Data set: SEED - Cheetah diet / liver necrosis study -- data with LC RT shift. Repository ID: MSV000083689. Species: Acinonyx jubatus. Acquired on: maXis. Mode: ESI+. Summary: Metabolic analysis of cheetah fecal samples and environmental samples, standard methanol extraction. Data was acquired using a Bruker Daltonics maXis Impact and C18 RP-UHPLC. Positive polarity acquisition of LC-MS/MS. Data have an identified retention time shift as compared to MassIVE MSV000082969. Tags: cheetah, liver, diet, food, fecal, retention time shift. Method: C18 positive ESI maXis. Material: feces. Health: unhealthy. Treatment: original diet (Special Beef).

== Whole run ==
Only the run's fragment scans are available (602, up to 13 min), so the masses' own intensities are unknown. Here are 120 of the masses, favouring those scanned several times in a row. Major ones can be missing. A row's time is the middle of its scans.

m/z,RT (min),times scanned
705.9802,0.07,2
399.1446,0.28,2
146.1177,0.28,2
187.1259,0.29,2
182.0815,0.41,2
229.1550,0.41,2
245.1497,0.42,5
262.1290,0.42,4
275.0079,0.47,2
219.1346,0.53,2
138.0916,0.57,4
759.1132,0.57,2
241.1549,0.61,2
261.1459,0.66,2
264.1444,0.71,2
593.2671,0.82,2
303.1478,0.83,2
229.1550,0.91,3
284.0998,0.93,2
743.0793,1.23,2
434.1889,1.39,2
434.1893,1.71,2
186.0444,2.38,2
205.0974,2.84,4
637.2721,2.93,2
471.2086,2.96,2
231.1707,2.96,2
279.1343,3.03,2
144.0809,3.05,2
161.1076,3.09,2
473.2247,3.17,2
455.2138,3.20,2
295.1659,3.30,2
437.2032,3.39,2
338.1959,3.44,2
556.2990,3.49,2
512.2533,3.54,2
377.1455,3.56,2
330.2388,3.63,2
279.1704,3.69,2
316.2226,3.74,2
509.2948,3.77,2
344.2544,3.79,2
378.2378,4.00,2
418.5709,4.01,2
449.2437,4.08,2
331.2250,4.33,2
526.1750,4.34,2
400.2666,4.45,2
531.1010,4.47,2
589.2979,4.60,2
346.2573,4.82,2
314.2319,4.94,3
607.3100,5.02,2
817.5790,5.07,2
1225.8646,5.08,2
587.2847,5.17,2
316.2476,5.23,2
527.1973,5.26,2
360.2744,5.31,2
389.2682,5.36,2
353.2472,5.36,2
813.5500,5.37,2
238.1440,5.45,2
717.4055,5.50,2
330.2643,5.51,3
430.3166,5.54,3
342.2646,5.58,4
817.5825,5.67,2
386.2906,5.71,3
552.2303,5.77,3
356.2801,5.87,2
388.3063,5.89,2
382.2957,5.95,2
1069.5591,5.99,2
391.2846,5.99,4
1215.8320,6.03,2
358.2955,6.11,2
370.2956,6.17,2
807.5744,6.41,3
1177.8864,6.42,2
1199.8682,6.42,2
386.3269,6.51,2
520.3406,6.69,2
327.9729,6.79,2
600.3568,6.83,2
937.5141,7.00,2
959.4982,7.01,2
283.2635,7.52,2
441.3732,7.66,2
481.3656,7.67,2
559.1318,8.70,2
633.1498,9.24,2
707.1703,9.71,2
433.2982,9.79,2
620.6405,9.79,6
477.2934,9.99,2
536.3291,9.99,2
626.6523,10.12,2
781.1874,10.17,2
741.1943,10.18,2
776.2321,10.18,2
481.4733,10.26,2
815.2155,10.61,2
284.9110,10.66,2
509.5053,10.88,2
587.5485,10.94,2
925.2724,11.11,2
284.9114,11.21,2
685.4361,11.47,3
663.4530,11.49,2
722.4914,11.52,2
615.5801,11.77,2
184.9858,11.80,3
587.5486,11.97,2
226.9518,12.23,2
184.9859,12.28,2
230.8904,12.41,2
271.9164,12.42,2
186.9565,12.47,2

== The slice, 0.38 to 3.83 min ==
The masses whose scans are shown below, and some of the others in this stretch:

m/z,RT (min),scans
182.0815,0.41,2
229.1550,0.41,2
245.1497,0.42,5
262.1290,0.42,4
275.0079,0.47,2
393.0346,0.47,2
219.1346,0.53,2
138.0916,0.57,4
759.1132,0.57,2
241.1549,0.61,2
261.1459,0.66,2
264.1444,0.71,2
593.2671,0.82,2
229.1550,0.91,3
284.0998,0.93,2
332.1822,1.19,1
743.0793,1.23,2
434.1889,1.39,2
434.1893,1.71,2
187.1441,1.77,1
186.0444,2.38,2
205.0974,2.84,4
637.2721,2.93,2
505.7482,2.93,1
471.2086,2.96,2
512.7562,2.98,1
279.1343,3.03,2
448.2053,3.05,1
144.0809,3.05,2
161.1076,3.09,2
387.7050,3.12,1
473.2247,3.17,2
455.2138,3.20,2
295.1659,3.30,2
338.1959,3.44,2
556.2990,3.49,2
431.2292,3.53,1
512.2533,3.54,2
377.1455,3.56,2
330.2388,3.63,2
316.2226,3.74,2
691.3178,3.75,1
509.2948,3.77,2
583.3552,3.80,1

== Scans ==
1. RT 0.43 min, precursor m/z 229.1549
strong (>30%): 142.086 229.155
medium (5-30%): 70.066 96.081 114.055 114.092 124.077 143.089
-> Tentatively Tmap, CC(C(=O)N1CCCC1C(=O)[O-])[N+](C)(C)C (C11H21N2O3, [M]+). Confidence 0.68.
Possible structures (probability):
  Tmap, CC(C(=O)N1CCCC1C(=O)[O-])[N+](C)(C)C as [M]+, p=68%
  C[N+](C)(C)CCC(=O)N1CCCC1C(=O)O as [M]+ (in silico), p=3%
  not listed, p=29%
Annotated peaks:
  m/z 70.066 C4H8N+
  m/z 96.081 C6H10N+
  m/z 114.055 C5H8NO2+
  m/z 114.092 C6H12NO+
  m/z 124.077 C7H10NO+
  m/z 142.086 C7H12NO2+ (loss of C4H9NO)
  m/z 229.155 precursor

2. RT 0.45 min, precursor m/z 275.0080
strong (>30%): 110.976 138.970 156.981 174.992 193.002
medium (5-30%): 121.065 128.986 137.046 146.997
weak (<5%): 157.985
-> Reads as metal adduct ion. Confidence 0.84.

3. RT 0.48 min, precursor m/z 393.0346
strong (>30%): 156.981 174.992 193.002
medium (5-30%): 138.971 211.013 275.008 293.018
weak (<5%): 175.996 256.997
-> Formula candidates: C11H13N4O10S+ 0.48.

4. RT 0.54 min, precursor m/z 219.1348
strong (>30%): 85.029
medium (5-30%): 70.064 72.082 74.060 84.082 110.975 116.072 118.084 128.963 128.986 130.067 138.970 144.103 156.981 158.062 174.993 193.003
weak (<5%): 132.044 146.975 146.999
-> [M+H]+ of C9H18N2O4; a weak lead is Serylleucine, CC(C)CC(NC(=O)C(N)CO)C(=O)O or something close to it. Confidence 0.54. Likely class: Carboxylic acids and derivatives. This scan alone may not settle the call.
Possible structures for C9H18N2O4 [M+H]+ (probability):
  Serylleucine, CC(C)CC(NC(=O)C(N)CO)C(=O)O, p=15%
  Ser-Ile, CCC(C)C(NC(=O)C(N)CO)C(=O)O, p=3%
  not listed, p=82%
Annotated peaks:
  m/z 74.060 C3H8NO+
  m/z 85.029 C4H5O2+
  m/z 116.072 C5H10NO2+
  m/z 144.103 C7H14NO2+ (loss of C2H5NO2)

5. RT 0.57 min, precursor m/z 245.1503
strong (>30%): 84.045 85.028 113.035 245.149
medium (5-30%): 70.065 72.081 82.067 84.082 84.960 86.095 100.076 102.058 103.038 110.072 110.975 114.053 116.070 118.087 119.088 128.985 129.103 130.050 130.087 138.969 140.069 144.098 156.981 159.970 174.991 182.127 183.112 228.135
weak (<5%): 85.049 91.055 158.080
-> The ion is C11H21N2O4+. This scan alone may not settle the call. Confidence 0.91.
Annotated peaks:
  m/z 70.065 C4H8N+
  m/z 72.081 C4H10N+
  m/z 84.045 C4H6NO+
  m/z 85.028 C4H5O2+
  m/z 91.055 C7H7+
  m/z 100.076 C5H10NO+
  m/z 113.035 C4H5N2O2+
  m/z 118.087 C5H12NO2+
  m/z 129.103 C6H13N2O+
  m/z 130.050 C5H8NO3+
  m/z 130.087 C6H12NO2+
  m/z 183.112 C9H15N2O2+ (loss of C2H6O2)
  m/z 245.149 precursor

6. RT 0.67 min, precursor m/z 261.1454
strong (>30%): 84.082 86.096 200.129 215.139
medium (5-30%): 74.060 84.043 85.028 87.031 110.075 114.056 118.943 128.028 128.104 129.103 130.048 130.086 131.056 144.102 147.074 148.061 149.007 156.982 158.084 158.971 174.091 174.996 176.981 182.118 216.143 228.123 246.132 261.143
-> Likely formula C11H20N2O5 ([M+H]+, ion C11H21N2O5+). Confidence 0.70. Likely class: Carboxylic acids and derivatives. This scan alone may not settle the call.
Annotated peaks:
  m/z 74.060 C3H8NO+
  m/z 84.082 C5H10N+
  m/z 85.028 C4H5O2+
  m/z 86.096 C5H12N+
  m/z 114.056 C5H8NO2+
  m/z 129.103 C6H13N2O+
  m/z 130.086 C6H12NO2+
  m/z 144.102 C7H14NO2+
  m/z 148.061 C5H10NO4+
  m/z 182.118 C10H16NO2+ (loss of CH5NO3)
  m/z 200.129 C10H18NO3+ (loss of CH3NO2)
  m/z 215.139 C10H19N2O3+ (loss of CH2O2)
  m/z 261.143 precursor

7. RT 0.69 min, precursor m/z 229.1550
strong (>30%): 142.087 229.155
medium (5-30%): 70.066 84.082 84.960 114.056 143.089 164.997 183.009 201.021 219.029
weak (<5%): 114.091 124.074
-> The ion is C11H21N2O3+. This scan alone may not settle the call. Confidence 0.96.
Possible structures for C11H20N2O3 [M]+ (probability):
  Tmap, CC(C(=O)N1CCCC1C(=O)[O-])[N+](C)(C)C, p=25%
  not listed, p=75%
Annotated peaks:
  m/z 70.066 C4H8N+
  m/z 114.056 C5H8NO2+
  m/z 114.091 C6H12NO+
  m/z 142.087 C7H12NO2+ (loss of C4H9NO)
  m/z 229.155 precursor

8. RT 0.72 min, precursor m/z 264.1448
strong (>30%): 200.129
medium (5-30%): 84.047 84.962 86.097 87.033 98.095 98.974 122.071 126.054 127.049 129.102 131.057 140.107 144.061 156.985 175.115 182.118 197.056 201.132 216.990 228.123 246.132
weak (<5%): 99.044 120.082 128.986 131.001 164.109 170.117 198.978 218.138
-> Likely formula C11H21NO6 ([M+H]+, ion C11H22NO6+). This scan alone may not settle the call. Confidence 0.92.
Possible structures for C11H21NO6 [M+H]+ (probability):
  CC(C)CC(NCC(=O)C(O)C(O)CO)C(=O)O, p=18%
  CC(C)CC(NCC1(O)OCC(O)C1O)C(=O)O (in silico), p=6%
  not listed, p=76%
Annotated peaks:
  m/z 86.097 C5H12N+
  m/z 99.044 C5H7O2+
  m/z 120.082 C8H10N+
  m/z 140.107 C8H14NO+
  m/z 170.117 C9H16NO2+ (loss of C2H6O4)
  m/z 182.118 C10H16NO2+
  m/z 200.129 C10H18NO3+ (loss of CH2O2 + H2O)
  m/z 218.138 C10H20NO4+ (loss of CH2O2)
  m/z 228.123 C11H18NO4+ (loss of 2 H2O)

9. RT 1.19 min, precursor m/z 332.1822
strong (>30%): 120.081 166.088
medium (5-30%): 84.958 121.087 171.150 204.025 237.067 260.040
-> Low-mass fragments fit 171.150 C9H19N2O+, 120.081 C8H10N+.

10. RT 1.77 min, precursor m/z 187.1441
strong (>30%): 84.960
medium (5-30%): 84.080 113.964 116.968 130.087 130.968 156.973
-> Ion formula probably C9H19N2O2+. Much of the strong signal is not assigned to this ion.

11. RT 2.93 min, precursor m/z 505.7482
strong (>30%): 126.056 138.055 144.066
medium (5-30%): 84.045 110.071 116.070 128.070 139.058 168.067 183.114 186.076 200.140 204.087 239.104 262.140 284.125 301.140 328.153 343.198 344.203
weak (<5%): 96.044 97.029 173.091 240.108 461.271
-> Low-mass fragments fit 168.067 C8H10NO3+, 144.066 C6H10NO3+, 138.055 C7H8NO2+, 126.056 C6H8NO2+, 116.070 C5H10NO2+, 110.071 C5H8N3+, 84.045 C4H6NO+.

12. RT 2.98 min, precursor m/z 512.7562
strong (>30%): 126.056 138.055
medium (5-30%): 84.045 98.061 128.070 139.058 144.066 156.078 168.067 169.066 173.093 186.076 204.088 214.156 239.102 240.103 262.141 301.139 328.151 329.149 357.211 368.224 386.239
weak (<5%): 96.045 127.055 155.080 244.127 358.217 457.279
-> Low-mass fragments fit 168.067 C8H10NO3+, 144.066 C6H10NO3+, 138.055 C7H8NO2+, 126.056 C6H8NO2+, 98.061 C5H8NO+, 84.045 C4H6NO+.

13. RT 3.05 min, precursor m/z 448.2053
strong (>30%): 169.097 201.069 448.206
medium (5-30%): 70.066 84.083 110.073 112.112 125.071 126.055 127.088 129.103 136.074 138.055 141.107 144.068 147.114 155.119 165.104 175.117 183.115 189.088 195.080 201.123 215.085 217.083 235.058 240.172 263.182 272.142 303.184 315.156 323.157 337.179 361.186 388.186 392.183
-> Losses from the precursor: C2H4O2 to 388.186. Low-mass fragments fit 155.119 C8H15N2O+, 129.103 C6H13N2O+, 112.112 C7H14N+, 70.066 C4H8N+.

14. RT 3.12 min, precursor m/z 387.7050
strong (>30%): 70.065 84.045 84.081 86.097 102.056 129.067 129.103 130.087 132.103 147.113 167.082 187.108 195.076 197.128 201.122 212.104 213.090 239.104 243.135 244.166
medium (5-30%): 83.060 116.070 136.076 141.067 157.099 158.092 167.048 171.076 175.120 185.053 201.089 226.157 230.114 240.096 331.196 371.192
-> Low-mass fragments fit 171.076 C7H11N2O3+, 158.092 C6H12N3O2+, 147.113 C6H15N2O2+, 132.103 C6H14NO2+, 130.087 C6H12NO2+, 129.103 C6H13N2O+, 116.070 C5H10NO2+, 86.097 C5H12N+, 84.081 C5H10N+, 84.045 C4H6NO+, 83.060 C4H7N2+, 70.065 C4H8N+.

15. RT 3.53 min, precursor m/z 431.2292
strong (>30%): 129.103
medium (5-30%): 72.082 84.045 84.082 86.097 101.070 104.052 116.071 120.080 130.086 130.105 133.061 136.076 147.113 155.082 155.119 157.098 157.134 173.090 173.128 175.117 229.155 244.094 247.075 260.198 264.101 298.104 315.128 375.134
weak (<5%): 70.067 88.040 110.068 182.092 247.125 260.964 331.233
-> Ion formula probably C22H31N4O5+. Confidence 0.53.
Annotated peaks:
  m/z 72.082 C4H10N+
  m/z 84.045 C4H6NO+
  m/z 86.097 C5H12N+
  m/z 88.040 C3H6NO2+
  m/z 116.071 C5H10NO2+
  m/z 129.103 C6H13N2O+
  m/z 130.086 C6H12NO2+
  m/z 133.061 C4H9N2O3+
  m/z 136.076 C8H10NO+
  m/z 147.113 C6H15N2O2+
  m/z 155.082 C7H11N2O2+
  m/z 155.119 C8H15N2O+
  m/z 157.098 C7H13N2O2+
  m/z 157.134 C8H17N2O+
  m/z 173.128 C8H17N2O2+
  m/z 182.092 C8H12N3O2+
  m/z 229.155 C11H21N2O3+
  m/z 244.094 C9H14N3O5+
  m/z 260.198 C12H26N3O3+
  m/z 315.128 C21H17NO2+•

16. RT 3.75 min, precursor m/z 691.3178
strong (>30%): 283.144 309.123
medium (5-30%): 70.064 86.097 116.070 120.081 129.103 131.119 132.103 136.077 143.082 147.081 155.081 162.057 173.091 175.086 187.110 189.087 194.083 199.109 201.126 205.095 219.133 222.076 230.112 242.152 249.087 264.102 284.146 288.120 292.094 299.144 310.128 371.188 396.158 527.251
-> Ion formula probably C33H47N4O12+. This scan alone may not settle the call. Confidence 0.57.
Annotated peaks:
  m/z 86.097 C5H12N+
  m/z 116.070 C5H10NO2+
  m/z 120.081 C8H10N+
  m/z 129.103 C6H13N2O+
  m/z 136.077 C8H10NO+
  m/z 143.082 C6H11N2O2+
  m/z 147.081 C10H11O+
  m/z 155.081 C7H11N2O2+
  m/z 175.086 C10H11N2O+
  m/z 189.087 C7H13N2O4+
  m/z 194.083 C10H12NO3+
  m/z 199.109 C9H15N2O3+
  m/z 219.133 C9H19N2O4+
  m/z 222.076 C11H12NO4+
  m/z 249.087 C12H13N2O4+
  m/z 264.102 C17H14NO2+
  m/z 283.144 C17H19N2O2+
  m/z 288.120 C11H18N3O6+
  m/z 292.094 C13H14N3O5+
  m/z 309.123 C18H17N2O3+

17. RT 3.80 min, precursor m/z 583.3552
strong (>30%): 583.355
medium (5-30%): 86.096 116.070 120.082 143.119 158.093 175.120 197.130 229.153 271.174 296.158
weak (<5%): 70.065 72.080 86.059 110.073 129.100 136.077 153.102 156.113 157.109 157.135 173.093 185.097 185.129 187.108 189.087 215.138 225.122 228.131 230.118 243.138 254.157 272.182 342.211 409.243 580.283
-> Low-mass fragments fit 143.119 C7H15N2O+, 136.077 C8H10NO+, 120.082 C8H10N+, 116.070 C5H10NO2+, 86.096 C5H12N+, 70.065 C4H8N+.

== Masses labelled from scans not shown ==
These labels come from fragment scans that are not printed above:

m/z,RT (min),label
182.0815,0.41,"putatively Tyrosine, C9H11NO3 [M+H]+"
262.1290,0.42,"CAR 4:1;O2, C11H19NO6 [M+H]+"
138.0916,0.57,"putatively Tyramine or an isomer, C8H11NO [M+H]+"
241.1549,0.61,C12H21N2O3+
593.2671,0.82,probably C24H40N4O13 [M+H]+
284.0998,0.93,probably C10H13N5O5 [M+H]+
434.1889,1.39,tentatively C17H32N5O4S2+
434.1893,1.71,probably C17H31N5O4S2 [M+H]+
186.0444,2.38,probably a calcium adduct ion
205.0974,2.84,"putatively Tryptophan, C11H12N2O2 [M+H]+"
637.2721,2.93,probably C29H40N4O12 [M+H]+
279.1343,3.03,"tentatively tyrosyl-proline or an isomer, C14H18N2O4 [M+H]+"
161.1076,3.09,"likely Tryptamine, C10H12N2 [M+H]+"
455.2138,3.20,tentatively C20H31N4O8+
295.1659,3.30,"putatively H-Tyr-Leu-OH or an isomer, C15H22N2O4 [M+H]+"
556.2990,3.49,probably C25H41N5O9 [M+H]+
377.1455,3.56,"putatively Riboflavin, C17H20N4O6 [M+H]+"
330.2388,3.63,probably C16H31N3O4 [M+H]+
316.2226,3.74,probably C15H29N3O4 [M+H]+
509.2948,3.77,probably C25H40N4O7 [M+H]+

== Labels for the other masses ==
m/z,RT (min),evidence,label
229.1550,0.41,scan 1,"tentatively Tmap, C11H21N2O3 [M]+"
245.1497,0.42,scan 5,probably C11H21N2O4+
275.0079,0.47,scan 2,probably a metal adduct ion
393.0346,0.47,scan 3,unknown
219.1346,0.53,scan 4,"tentatively Serylleucine or an isomer, C9H18N2O4 [M+H]+"
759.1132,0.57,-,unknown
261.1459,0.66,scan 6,probably C11H20N2O5 [M+H]+
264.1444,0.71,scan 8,probably C11H21NO6 [M+H]+
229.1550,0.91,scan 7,probably C11H21N2O3+
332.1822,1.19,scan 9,unknown
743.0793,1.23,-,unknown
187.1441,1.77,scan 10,tentatively C9H19N2O2+ (the spectrum may be mixed)
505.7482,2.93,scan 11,unknown
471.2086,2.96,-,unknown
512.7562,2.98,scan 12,unknown
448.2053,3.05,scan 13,unknown
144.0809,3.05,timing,probably [M+H-NH3]+ of the molecule that gives 161.1076 (likely Tryptamine)
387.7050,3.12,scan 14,unknown
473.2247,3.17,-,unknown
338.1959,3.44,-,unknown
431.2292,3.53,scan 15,tentatively C22H31N4O5+
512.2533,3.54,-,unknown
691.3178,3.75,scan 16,tentatively C33H47N4O12+
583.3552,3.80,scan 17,unknown

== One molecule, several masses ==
- At 3.09 min, 2 masses probably come from one molecule, likely Tryptamine (C10H12N2): 161.1076 [M+H]+ and 144.0809 [M+H-NH3]+.